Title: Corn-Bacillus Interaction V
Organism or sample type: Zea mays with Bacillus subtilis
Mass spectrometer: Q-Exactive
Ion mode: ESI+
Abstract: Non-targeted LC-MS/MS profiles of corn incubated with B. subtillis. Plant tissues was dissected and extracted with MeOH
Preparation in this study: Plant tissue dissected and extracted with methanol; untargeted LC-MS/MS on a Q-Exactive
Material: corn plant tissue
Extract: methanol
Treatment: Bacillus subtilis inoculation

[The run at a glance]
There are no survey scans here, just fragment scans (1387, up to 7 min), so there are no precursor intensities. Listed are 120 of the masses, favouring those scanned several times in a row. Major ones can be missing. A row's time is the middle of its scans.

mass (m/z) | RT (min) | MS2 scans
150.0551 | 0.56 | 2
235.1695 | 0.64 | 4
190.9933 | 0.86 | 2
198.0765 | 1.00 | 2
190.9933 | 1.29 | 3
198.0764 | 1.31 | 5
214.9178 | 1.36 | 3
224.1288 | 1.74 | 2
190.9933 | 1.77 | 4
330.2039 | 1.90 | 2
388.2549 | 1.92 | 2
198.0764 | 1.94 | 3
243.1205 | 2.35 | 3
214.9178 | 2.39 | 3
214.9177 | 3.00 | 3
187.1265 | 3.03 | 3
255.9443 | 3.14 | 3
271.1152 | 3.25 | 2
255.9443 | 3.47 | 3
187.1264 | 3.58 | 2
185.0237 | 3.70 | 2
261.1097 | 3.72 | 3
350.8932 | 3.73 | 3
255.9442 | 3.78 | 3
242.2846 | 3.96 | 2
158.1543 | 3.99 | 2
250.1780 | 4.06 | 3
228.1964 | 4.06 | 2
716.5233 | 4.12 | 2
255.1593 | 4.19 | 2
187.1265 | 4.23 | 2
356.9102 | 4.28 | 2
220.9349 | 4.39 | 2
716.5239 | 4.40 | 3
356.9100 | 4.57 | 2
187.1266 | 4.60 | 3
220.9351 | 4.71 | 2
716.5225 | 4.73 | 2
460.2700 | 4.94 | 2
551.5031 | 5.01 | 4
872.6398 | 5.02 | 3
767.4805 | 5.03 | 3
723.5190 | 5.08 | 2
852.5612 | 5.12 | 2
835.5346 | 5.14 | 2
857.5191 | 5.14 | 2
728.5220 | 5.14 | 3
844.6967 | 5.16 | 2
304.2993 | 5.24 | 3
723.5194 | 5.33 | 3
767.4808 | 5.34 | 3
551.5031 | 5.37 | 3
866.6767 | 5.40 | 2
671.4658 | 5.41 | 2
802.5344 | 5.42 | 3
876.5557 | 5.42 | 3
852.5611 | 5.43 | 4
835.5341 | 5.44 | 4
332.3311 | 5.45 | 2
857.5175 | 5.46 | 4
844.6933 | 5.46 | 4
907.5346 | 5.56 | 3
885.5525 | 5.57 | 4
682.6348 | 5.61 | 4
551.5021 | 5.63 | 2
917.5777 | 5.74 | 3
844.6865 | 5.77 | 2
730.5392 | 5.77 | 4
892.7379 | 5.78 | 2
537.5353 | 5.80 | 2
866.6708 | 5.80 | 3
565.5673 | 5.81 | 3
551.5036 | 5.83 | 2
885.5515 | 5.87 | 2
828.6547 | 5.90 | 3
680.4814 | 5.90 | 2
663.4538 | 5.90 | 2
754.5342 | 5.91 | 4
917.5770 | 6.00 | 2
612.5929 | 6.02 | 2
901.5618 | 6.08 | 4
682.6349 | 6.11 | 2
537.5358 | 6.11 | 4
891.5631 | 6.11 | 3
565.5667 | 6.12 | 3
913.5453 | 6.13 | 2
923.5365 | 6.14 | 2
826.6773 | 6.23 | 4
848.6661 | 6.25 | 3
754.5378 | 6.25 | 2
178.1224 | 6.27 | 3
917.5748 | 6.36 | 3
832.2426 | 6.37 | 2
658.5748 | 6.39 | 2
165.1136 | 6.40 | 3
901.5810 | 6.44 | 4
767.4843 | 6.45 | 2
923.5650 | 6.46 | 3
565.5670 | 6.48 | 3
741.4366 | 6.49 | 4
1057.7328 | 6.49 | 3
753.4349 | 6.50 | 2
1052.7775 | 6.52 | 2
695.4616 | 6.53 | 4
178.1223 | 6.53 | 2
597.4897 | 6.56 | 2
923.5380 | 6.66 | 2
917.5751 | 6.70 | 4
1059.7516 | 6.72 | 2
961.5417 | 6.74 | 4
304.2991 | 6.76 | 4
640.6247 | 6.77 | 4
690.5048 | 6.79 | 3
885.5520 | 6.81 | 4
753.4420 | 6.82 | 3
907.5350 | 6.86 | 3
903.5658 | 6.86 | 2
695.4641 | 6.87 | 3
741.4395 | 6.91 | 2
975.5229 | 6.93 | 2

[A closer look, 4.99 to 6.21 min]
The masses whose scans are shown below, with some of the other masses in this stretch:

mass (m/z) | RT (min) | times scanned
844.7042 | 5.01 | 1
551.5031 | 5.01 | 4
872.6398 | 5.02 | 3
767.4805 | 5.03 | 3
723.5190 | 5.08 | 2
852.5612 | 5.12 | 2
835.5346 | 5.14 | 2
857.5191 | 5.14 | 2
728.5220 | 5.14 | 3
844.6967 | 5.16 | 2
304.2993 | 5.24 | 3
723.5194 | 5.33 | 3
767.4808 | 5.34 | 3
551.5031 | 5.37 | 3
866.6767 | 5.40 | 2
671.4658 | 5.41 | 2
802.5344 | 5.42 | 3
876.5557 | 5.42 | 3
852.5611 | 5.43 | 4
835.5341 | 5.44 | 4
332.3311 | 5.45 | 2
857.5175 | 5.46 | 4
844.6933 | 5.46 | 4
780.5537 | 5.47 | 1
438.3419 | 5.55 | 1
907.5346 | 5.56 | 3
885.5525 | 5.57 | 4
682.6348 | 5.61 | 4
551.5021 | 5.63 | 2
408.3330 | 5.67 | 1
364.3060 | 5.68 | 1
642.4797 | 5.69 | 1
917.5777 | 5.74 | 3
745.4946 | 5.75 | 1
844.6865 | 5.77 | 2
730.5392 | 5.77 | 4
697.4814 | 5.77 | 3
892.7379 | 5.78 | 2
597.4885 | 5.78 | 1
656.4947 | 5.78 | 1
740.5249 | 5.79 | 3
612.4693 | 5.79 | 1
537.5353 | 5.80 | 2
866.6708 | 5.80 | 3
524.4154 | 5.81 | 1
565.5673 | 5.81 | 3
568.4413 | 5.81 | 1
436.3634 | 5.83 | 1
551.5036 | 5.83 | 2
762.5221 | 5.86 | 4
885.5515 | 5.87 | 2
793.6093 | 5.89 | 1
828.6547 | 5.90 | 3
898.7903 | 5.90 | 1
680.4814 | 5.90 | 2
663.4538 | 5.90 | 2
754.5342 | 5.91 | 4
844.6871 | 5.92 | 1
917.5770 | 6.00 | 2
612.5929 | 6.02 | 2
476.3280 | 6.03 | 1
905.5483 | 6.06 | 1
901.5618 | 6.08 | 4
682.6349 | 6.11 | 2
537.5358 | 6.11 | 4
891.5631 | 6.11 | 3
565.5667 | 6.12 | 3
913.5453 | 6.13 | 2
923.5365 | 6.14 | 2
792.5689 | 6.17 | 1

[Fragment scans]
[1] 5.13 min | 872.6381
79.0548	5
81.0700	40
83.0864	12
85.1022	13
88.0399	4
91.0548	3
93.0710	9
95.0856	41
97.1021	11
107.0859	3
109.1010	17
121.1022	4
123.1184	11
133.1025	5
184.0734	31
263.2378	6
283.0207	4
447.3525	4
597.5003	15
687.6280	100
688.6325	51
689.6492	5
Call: Likely formula C48H90NO10P ([M+H]+, ion C48H91NO10P+). Estimated probability 0.92. Likely class: Glycerophospholipids. This scan alone may not settle the call.
Assigned peaks: m/z 687.6280 C45H83O4+; m/z 597.5003 C36H70O4P+; m/z 283.0207 C8H12O9P+; m/z 263.2378 C18H31O+; m/z 184.0734 C5H15NO4P+; m/z 109.1010 C8H13+; m/z 97.1021 C7H13+; m/z 95.0856 C7H11+; m/z 85.1022 C6H13+; m/z 83.0864 C6H11+; m/z 81.0700 C6H9+; m/z 79.0548 C6H7+

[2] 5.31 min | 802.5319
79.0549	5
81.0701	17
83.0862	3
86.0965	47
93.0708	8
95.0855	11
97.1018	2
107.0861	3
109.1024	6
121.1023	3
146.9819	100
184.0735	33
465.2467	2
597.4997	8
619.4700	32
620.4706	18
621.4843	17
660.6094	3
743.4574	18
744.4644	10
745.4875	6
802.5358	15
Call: [M+Na]+ of PC 36:5, C44H78NO8P. Estimated probability 0.90.
Assigned peaks: m/z 802.5358 C44H78NNaO8P+ (precursor); m/z 146.9819 C2H5NaO4P+; m/z 95.0855 C7H11+; m/z 93.0708 C7H9+; m/z 86.0965 C5H12N+; m/z 81.0701 C6H9+; m/z 79.0549 C6H7+

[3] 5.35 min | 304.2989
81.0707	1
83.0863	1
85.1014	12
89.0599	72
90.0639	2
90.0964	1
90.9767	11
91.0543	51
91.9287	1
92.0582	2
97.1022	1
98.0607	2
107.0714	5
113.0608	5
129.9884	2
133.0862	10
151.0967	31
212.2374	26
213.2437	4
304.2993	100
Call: Tentative composition C21H38N+.

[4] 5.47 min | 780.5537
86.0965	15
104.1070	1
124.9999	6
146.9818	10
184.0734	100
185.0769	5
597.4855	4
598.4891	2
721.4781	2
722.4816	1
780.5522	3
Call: Elutes with scan 2, and the two masses fit one molecule, C44H78NO8P, as [M+Na]+ there and [M+H]+ here. That would make the ion C44H79NO8P+.
Assigned peaks: m/z 780.5522 C44H79NO8P+ (precursor); m/z 184.0734 C5H15NO4P+; m/z 124.9999 C2H6O4P+; m/z 86.0965 C5H12N+

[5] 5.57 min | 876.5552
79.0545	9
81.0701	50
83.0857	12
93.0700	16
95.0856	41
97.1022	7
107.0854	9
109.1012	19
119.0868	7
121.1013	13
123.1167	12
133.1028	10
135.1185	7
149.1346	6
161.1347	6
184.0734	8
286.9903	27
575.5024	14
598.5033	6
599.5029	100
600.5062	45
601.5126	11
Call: Lipid: PI 36:4 (C45H79O13P, [M+NH4]+).
Assigned peaks: m/z 599.5029 C39H67O4+; m/z 598.5033 C35H68NO6+; m/z 575.5024 C37H67O4+; m/z 123.1167 C9H15+; m/z 121.1013 C9H13+; m/z 109.1012 C8H13+; m/z 107.0854 C8H11+; m/z 97.1022 C7H13+; m/z 95.0856 C7H11+; m/z 93.0700 C7H9+; m/z 83.0857 C6H11+; m/z 81.0701 C6H9+; m/z 79.0545 C6H7+

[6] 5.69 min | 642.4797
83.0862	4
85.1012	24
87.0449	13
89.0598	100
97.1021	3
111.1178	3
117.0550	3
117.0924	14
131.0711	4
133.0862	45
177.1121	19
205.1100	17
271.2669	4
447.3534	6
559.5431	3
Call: Likely formula C32H64O11 ([M+NH4]+, ion C32H68NO11+). Estimated probability 0.95.
Assigned peaks: m/z 205.1100 C12H15NO2+•; m/z 177.1121 C8H17O4+; m/z 133.0862 C6H13O3+; m/z 89.0598 C4H9O2+; m/z 87.0449 C4H7O2+; m/z 85.1012 C6H13+; m/z 83.0862 C6H11+

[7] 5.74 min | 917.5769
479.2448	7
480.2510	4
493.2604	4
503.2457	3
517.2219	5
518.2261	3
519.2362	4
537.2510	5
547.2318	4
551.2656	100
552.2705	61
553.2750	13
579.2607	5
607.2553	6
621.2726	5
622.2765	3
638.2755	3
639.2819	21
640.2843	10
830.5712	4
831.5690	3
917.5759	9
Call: Tentative composition C56H77N4O7+. Estimated probability 0.68.
Assigned peaks: m/z 917.5759 C56H77N4O7+ (precursor); m/z 639.2819 C36H39N4O7+; m/z 621.2726 C36H37N4O6+; m/z 607.2553 C35H35N4O6+; m/z 579.2607 C34H35N4O5+; m/z 552.2705 C30H38N3O7+; m/z 551.2656 C33H35N4O4+; m/z 537.2510 C32H33N4O4+
Candidates for C56H76N4O7 [M+H]+, with the chance of each: 17% C=Cc1c(C)c2cc3nc(c4c5nc(cc6[nH]c(cc1[nH]2)c(C)c6CC)C(C)=C5C(=O)OC4(OC)C(=O)OC)C(CCC(=O)OCC=C(C)CCCC(C)CCCC(C)CCCC(C)C)C3C; 6% C=Cc1c2[nH]c(c1C)C=C1N=C(C(=C(O)C(=O)OC)C3=NC(=CC4=NC(=C2)C(C)=C4CC)C(C)=C3C(=O)OC)C(CCC(=O)OCC=C(C)CCCC(C)CCCC(C)CCCC(C)C)C1C; 77% something else

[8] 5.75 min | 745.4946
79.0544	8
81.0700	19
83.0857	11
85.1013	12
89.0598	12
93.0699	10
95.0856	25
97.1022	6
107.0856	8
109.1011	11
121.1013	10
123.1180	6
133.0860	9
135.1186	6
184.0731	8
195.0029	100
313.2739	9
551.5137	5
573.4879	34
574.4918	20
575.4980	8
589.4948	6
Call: Likely formula C38H75O10P ([M+Na]+, ion C38H75NaO10P+). This scan alone may not settle the call. Estimated probability 0.71.
Assigned peaks: m/z 589.4948 C34H70O5P+; m/z 313.2739 C19H37O3+; m/z 195.0029 C3H9NaO6P+; m/z 121.1013 C9H13+; m/z 109.1011 C8H13+; m/z 107.0856 C8H11+; m/z 95.0856 C7H11+; m/z 93.0699 C7H9+; m/z 85.1013 C6H13+; m/z 83.0857 C6H11+; m/z 81.0700 C6H9+; m/z 79.0544 C6H7+

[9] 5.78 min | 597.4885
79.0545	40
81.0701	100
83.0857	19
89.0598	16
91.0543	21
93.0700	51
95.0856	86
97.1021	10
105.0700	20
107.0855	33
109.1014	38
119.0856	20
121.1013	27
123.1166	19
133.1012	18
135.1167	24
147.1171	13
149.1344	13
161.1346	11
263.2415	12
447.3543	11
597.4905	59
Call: The ion is C39H65O4+. Estimated probability 1.00. Likely class: Glycerolipids.
Assigned peaks: m/z 597.4905 C39H65O4+ (precursor); m/z 147.1171 C11H15+; m/z 135.1167 C10H15+; m/z 133.1012 C10H13+; m/z 123.1166 C9H15+; m/z 121.1013 C9H13+; m/z 119.0856 C9H11+; m/z 109.1014 C8H13+; m/z 107.0855 C8H11+; m/z 105.0700 C8H9+; m/z 97.1021 C7H13+; m/z 95.0856 C7H11+; m/z 93.0700 C7H9+; m/z 91.0543 C7H7+; m/z 83.0857 C6H11+; m/z 81.0701 C6H9+; m/z 79.0545 C6H7+

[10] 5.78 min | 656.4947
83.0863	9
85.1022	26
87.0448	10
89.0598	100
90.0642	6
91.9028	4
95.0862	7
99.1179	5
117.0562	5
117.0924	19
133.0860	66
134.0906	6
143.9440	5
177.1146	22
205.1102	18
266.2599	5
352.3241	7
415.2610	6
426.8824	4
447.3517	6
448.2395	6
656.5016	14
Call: Tentative composition C33H70NO11+. Estimated probability 0.83.
Assigned peaks: m/z 656.5016 C33H70NO11+ (precursor); m/z 205.1102 C12H15NO2+•; m/z 177.1146 C11H15NO+•; m/z 133.0860 C6H13O3+; m/z 95.0862 C7H11+; m/z 89.0598 C4H9O2+; m/z 87.0448 C4H7O2+; m/z 85.1022 C6H13+; m/z 83.0863 C6H11+

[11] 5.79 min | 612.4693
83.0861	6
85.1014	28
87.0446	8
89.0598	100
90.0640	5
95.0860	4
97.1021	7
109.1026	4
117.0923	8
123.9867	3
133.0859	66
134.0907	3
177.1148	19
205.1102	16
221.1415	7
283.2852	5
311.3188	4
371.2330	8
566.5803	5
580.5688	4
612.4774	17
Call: Likely formula C31H62O10 ([M+NH4]+, ion C31H66NO10+). Estimated probability 0.80.
Assigned peaks: m/z 205.1102 C12H15NO2+•; m/z 177.1148 C11H15NO+•; m/z 133.0859 C6H13O3+; m/z 97.1021 C7H13+; m/z 95.0860 C7H11+; m/z 89.0598 C4H9O2+; m/z 87.0446 C4H7O2+; m/z 85.1014 C6H13+; m/z 83.0861 C6H11+

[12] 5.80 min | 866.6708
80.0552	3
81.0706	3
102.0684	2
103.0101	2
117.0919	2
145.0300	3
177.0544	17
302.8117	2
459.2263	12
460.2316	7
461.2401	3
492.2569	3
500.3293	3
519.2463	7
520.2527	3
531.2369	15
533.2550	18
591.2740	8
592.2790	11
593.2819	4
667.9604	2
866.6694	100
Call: The ion is C48H93NNaO10+. This ion alone may not settle the call.

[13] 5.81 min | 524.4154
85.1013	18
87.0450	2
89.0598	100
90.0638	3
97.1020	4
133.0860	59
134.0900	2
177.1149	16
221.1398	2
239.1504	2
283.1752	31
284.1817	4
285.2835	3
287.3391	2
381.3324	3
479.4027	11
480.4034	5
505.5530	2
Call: Likely formula C27H54O8 ([M+NH4]+, ion C27H58NO8+). Estimated probability 0.74.
Assigned peaks: m/z 283.1752 C12H27O7+; m/z 97.1020 C7H13+; m/z 85.1013 C6H13+

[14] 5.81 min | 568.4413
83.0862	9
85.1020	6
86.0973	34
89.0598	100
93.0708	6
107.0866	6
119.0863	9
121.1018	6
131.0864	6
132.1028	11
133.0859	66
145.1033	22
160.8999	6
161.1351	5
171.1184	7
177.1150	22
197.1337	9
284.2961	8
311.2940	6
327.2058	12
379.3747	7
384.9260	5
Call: By mass alone: 132.1028 C6H14NO2+, 131.0864 C10H11+, 121.1018 C9H13+, 119.0863 C9H11+, 93.0708 C7H9+, 89.0598 C4H9O2+, 86.0973 C5H12N+, 85.1020 C6H13+, 83.0862 C6H11+.

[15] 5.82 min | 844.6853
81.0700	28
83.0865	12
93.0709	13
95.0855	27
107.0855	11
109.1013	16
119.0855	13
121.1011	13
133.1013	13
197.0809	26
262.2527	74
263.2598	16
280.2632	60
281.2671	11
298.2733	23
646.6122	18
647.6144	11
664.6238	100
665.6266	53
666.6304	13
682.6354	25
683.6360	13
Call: A weak lead: HexCer 42:1;O4, C48H93NO10, [M+H]+. Estimated probability 0.61.
Assigned peaks: m/z 683.6360 C46H83O3+; m/z 682.6354 C42H84NO5+; m/z 665.6266 C46H81O2+; m/z 664.6238 C42H82NO4+; m/z 647.6144 C46H79O+; m/z 646.6122 C42H80NO3+; m/z 298.2733 C18H36NO2+; m/z 280.2632 C18H34NO+; m/z 262.2527 C18H32N+; m/z 197.0809 C10H13O4+; m/z 133.1013 C10H13+; m/z 121.1011 C9H13+; m/z 119.0855 C9H11+; m/z 109.1013 C8H13+; m/z 107.0855 C8H11+; m/z 95.0855 C7H11+; m/z 93.0709 C7H9+; m/z 83.0865 C6H11+; m/z 81.0700 C6H9+

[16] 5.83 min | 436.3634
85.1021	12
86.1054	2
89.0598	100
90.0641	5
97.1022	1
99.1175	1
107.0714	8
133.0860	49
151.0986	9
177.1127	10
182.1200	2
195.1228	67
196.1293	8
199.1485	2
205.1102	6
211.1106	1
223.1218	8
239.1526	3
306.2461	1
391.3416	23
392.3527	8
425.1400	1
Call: Likely formula C23H46O6 ([M+NH4]+, ion C23H50NO6+). Estimated probability 0.81. Likely class: Carboxylic acids and derivatives.
Assigned peaks: m/z 391.3416 C22H47O5+; m/z 195.1228 C8H19O5+; m/z 85.1021 C6H13+
Candidates for C23H46O6 [M+NH4]+, with the chance of each: 14% CCCCCCCCCCCCCCOCCOCCOCCOCCOC=O (in silico); 86% something else

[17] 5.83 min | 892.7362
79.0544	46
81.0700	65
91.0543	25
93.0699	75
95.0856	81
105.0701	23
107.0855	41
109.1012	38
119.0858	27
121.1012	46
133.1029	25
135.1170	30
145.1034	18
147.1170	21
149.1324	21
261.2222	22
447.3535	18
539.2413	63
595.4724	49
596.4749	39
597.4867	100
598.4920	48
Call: Level 3: TG 54:8 | C57H94O6 | [M+NH4]+.
Assigned peaks: m/z 597.4867 C39H65O4+; m/z 595.4724 C39H63O4+; m/z 261.2222 C18H29O+; m/z 149.1324 C11H17+; m/z 147.1170 C11H15+; m/z 135.1170 C10H15+; m/z 121.1012 C9H13+; m/z 119.0858 C9H11+; m/z 109.1012 C8H13+; m/z 107.0855 C8H11+; m/z 105.0701 C8H9+; m/z 95.0856 C7H11+; m/z 93.0699 C7H9+; m/z 91.0543 C7H7+; m/z 81.0700 C6H9+; m/z 79.0544 C6H7+

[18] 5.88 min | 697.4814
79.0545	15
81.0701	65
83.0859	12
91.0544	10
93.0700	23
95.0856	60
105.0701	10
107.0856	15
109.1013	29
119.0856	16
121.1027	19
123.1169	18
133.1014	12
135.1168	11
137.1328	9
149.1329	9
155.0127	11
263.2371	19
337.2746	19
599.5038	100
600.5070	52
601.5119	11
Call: A weak lead: PA 36:4, C39H69O8P, [M+H]+. Estimated probability 0.57.
Assigned peaks: m/z 599.5038 C39H67O4+; m/z 337.2746 C21H37O3+; m/z 263.2371 C18H31O+; m/z 149.1329 C11H17+; m/z 137.1328 C10H17+; m/z 135.1168 C10H15+; m/z 133.1014 C10H13+; m/z 123.1169 C9H15+; m/z 119.0856 C9H11+; m/z 109.1013 C8H13+; m/z 107.0856 C8H11+; m/z 105.0701 C8H9+; m/z 95.0856 C7H11+; m/z 93.0700 C7H9+; m/z 91.0544 C7H7+; m/z 83.0859 C6H11+; m/z 81.0701 C6H9+; m/z 79.0545 C6H7+

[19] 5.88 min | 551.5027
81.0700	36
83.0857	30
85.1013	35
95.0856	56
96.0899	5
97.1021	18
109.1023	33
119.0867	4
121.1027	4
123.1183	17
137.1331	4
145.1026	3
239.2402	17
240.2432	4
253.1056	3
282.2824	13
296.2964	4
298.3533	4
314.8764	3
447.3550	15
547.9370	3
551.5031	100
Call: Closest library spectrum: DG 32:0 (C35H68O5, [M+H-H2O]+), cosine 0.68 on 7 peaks; too weak to name it. Formula candidates: C35H67O4+ 0.61. If C35H67O4+: fragments: 137.1331 C10H17+, 97.1021 C7H13+, 95.0856 C7H11+, 85.1013 C6H13+, 83.0857 C6H11+, 81.0700 C6H9+.

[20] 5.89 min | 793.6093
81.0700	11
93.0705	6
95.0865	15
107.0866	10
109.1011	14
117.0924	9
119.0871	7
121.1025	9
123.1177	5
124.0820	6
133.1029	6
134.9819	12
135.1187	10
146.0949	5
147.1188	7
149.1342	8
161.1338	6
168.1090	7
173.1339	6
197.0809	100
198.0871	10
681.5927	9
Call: By mass alone: 123.1177 C9H15+, 109.1011 C8H13+, 95.0865 C7H11+, 93.0705 C7H9+, 81.0700 C6H9+.

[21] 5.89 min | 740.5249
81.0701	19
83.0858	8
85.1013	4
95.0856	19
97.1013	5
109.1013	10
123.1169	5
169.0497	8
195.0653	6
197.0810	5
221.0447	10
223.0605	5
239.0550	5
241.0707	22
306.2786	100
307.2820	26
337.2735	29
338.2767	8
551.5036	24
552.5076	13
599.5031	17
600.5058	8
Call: Likely formula C41H74NO8P ([M+H]+, ion C41H75NO8P+). Estimated probability 0.70.
Assigned peaks: m/z 599.5031 C39H67O4+; m/z 551.5036 C35H67O4+; m/z 337.2735 C21H37O3+; m/z 306.2786 C20H36NO+; m/z 223.0605 C11H11O5+; m/z 221.0447 C11H9O5+; m/z 197.0810 C10H13O4+; m/z 195.0653 C10H11O4+; m/z 169.0497 C8H9O4+; m/z 123.1169 C9H15+; m/z 109.1013 C8H13+; m/z 97.1013 C7H13+; m/z 95.0856 C7H11+; m/z 85.1013 C6H13+; m/z 83.0858 C6H11+; m/z 81.0701 C6H9+

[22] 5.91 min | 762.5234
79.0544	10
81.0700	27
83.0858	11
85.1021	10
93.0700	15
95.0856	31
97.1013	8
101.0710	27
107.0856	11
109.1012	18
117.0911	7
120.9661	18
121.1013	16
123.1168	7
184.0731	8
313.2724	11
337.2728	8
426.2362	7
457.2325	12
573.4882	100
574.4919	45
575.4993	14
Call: Tentative composition C38H78NNaO10P+. This ion alone may not settle the call. Estimated probability 0.75.
Assigned peaks: m/z 575.4993 C35H68NaO4+; m/z 313.2724 C19H37O3+; m/z 123.1168 C9H15+; m/z 121.1013 C9H13+; m/z 117.0911 C6H13O2+; m/z 109.1012 C8H13+; m/z 107.0856 C8H11+; m/z 97.1013 C7H13+; m/z 95.0856 C7H11+; m/z 93.0700 C7H9+; m/z 85.1021 C6H13+; m/z 83.0858 C6H11+; m/z 81.0700 C6H9+; m/z 79.0544 C6H7+

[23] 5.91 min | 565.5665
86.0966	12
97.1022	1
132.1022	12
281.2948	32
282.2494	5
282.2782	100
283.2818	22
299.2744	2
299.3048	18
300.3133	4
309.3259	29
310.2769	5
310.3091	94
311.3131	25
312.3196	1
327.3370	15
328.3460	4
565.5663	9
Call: [M+H]+ of C36H72N2O2; probably N-[2-(hexadecanoylamino)ethyl]octadecanamide, CCCCCCCCCCCCCCCCCC(=O)NCCNC(=O)CCCCCCCCCCCCCCC or a near isomer. Estimated probability 0.73.
Assigned peaks: m/z 565.5663 C36H73N2O2+ (precursor); m/z 327.3370 C20H43N2O+; m/z 310.3091 C20H40NO+; m/z 309.3259 C20H41N2+; m/z 299.3048 C18H39N2O+; m/z 282.2782 C18H36NO+; m/z 281.2948 C18H37N2+; m/z 132.1022 C6H14NO2+; m/z 86.0966 C5H12N+

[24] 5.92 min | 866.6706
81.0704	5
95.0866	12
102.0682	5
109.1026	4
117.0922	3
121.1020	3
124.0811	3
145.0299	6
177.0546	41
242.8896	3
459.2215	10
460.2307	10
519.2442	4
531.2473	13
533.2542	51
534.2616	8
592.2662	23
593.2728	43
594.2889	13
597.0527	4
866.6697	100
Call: Comes out with scan 15, and the two masses fit one molecule, C48H93NO10, as [M+H]+ there and [M+Na]+ here. So this ion is probably C48H93NNaO10+.

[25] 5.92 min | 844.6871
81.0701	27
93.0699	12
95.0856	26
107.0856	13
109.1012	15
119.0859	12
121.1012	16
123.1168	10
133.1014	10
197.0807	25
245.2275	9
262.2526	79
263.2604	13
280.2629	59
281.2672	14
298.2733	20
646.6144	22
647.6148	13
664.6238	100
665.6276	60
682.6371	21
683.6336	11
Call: A weak lead: HexCer 42:1;O4, C48H93NO10, [M+H]+. Estimated probability 0.61.
Assigned peaks: m/z 683.6336 C46H83O3+; m/z 682.6371 C42H84NO5+; m/z 665.6276 C46H81O2+; m/z 664.6238 C42H82NO4+; m/z 647.6148 C46H79O+; m/z 646.6144 C42H80NO3+; m/z 298.2733 C18H36NO2+; m/z 280.2629 C18H34NO+; m/z 262.2526 C18H32N+; m/z 245.2275 C18H29+; m/z 197.0807 C10H13O4+; m/z 133.1014 C10H13+; m/z 123.1168 C9H15+; m/z 121.1012 C9H13+; m/z 119.0859 C9H11+; m/z 109.1012 C8H13+; m/z 107.0856 C8H11+; m/z 95.0856 C7H11+; m/z 93.0699 C7H9+; m/z 81.0701 C6H9+

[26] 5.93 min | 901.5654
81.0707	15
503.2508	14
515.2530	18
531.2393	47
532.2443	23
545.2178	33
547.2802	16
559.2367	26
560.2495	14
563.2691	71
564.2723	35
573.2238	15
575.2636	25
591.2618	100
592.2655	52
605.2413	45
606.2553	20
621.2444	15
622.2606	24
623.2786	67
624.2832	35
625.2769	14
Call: By mass alone: 81.0707 C6H9+.

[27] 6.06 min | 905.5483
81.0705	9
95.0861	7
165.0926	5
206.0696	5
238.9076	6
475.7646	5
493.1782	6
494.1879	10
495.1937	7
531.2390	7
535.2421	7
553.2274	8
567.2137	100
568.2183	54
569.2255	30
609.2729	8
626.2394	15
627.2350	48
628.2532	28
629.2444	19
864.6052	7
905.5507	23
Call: By mass alone: 95.0861 C7H11+, 81.0705 C6H9+.

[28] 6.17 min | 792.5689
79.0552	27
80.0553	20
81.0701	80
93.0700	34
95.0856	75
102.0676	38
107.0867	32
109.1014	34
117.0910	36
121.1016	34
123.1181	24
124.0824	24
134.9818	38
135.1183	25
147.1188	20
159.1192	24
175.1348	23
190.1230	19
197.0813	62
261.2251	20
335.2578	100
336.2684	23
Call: By mass alone: 121.1016 C9H13+, 109.1014 C8H13+, 95.0856 C7H11+, 93.0700 C7H9+, 81.0701 C6H9+, 79.0552 C6H7+.

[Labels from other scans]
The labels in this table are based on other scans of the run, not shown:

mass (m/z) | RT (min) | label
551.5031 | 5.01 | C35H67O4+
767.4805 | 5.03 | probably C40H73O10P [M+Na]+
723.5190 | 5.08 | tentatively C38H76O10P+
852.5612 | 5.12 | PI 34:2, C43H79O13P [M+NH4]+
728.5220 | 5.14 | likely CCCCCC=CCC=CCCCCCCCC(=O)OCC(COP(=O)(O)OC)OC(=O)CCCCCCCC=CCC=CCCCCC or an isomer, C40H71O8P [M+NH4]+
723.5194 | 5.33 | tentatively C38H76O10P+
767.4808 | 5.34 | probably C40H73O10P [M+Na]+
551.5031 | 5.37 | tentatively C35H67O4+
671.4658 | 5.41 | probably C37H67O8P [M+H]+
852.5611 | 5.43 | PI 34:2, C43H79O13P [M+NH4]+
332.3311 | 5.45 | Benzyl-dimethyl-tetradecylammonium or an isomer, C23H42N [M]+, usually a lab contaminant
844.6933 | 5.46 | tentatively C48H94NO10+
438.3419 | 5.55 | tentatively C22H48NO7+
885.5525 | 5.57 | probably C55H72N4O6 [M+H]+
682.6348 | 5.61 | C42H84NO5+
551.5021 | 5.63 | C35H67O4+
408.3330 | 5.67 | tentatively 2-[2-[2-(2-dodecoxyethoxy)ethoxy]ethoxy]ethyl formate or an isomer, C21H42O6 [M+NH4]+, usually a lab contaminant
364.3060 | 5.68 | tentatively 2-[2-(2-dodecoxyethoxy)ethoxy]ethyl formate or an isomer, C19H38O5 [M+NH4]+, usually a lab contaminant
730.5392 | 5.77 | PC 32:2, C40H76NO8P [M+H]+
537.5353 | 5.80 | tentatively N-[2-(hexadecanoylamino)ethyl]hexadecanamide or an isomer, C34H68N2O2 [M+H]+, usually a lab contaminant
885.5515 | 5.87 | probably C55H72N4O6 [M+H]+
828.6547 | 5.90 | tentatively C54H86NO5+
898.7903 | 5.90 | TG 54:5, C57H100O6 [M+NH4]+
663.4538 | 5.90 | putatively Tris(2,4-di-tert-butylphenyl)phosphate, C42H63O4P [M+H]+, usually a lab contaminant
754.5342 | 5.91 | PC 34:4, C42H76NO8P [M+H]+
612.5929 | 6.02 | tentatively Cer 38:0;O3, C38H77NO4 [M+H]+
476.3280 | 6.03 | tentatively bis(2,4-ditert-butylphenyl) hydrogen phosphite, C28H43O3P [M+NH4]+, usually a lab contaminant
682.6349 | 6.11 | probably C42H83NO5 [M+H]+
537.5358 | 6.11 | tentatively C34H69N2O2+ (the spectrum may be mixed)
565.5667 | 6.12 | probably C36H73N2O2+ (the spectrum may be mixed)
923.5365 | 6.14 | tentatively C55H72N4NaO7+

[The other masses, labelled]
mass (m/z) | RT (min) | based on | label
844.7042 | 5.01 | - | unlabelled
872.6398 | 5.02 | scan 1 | probably C48H90NO10P [M+H]+
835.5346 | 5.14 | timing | probably [M+H]+ of the molecule that gives 852.5612 (PI 34:2)
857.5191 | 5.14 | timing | probably [M+Na]+ of the molecule that gives 852.5612 (PI 34:2)
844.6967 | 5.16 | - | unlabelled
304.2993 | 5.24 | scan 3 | tentatively C21H38N+
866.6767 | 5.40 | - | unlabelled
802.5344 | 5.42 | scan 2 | PC 36:5, C44H78NO8P [M+Na]+
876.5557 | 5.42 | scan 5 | PI 36:4, C45H79O13P [M+NH4]+
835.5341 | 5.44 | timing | probably [M+H]+ of the molecule that gives 852.5611 (PI 34:2)
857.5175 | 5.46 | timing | probably [M+Na]+ of the molecule that gives 852.5611 (PI 34:2)
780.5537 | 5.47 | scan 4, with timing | probably [M+H]+ of the molecule that gives 802.5344 (PC 36:5)
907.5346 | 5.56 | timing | probably [M+Na]+ of the molecule that gives 885.5525 (C55H72N4O6)
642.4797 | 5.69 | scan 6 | probably C32H64O11 [M+NH4]+
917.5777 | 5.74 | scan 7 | tentatively C56H77N4O7+
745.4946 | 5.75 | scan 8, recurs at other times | probably C38H75O10P [M+Na]+ (perhaps background, or a peak's tail)
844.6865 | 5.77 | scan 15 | tentatively HexCer 42:1;O4, C48H93NO10 [M+H]+
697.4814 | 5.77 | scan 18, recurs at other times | tentatively PA 36:4, C39H69O8P [M+H]+ (perhaps background, or a peak's tail)
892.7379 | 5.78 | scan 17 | TG 54:8, C57H94O6 [M+NH4]+
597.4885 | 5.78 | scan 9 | C39H65O4+
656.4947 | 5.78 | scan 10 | tentatively C33H70NO11+
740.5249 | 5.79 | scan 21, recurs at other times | probably C41H74NO8P [M+H]+ (perhaps background, or a peak's tail)
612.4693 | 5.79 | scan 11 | probably C31H62O10 [M+NH4]+
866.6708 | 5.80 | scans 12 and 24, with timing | probably [M+Na]+ of the molecule that gives 844.6865 (tentatively HexCer 42:1;O4)
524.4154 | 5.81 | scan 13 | probably C27H54O8 [M+NH4]+
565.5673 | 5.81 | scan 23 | likely N-[2-(hexadecanoylamino)ethyl]octadecanamide or an isomer, C36H72N2O2 [M+H]+, usually a lab contaminant
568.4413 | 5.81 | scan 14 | unlabelled
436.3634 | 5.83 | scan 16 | probably C23H46O6 [M+NH4]+
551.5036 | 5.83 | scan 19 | unlabelled
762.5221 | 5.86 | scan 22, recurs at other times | tentatively C38H78NNaO10P+ (perhaps background, or a peak's tail)
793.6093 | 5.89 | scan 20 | unlabelled
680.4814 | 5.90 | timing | probably [M+NH4]+ of the molecule that gives 663.4538 (putatively Tris(2,4-di-tert-butylphenyl)phosphate), usually a lab contaminant
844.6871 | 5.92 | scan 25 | tentatively HexCer 42:1;O4, C48H93NO10 [M+H]+
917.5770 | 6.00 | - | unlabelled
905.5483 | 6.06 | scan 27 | unlabelled
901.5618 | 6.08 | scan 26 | unlabelled
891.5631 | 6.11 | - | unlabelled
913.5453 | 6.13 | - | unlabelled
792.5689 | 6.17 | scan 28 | unlabelled

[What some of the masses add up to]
- At 5.12 min, 3 masses probably come from one molecule, PI 34:2 (C43H79O13P): 852.5612 [M+NH4]+, 835.5346 [M+H]+ and 857.5191 [M+Na]+.
- At 5.42 min, 2 masses probably come from one molecule, PC 36:5 (C44H78NO8P): 802.5344 [M+Na]+ and 780.5537 [M+H]+.
- At 5.43 min, 3 masses probably come from one molecule, PI 34:2 (C43H79O13P): 852.5611 [M+NH4]+, 835.5341 [M+H]+ and 857.5175 [M+Na]+.
- At 5.57 min, 2 masses probably come from one molecule, C55H72N4O6: 885.5525 [M+H]+ and 907.5346 [M+Na]+.
- At 5.77 min, 2 masses probably come from one molecule, tentatively HexCer 42:1;O4 (C48H93NO10): 844.6865 [M+H]+ and 866.6708 [M+Na]+.
- At 5.90 min, 2 masses probably come from one molecule, putatively Tris(2,4-di-tert-butylphenyl)phosphate (C42H63O4P), usually a lab contaminant: 663.4538 [M+H]+ and 680.4814 [M+NH4]+.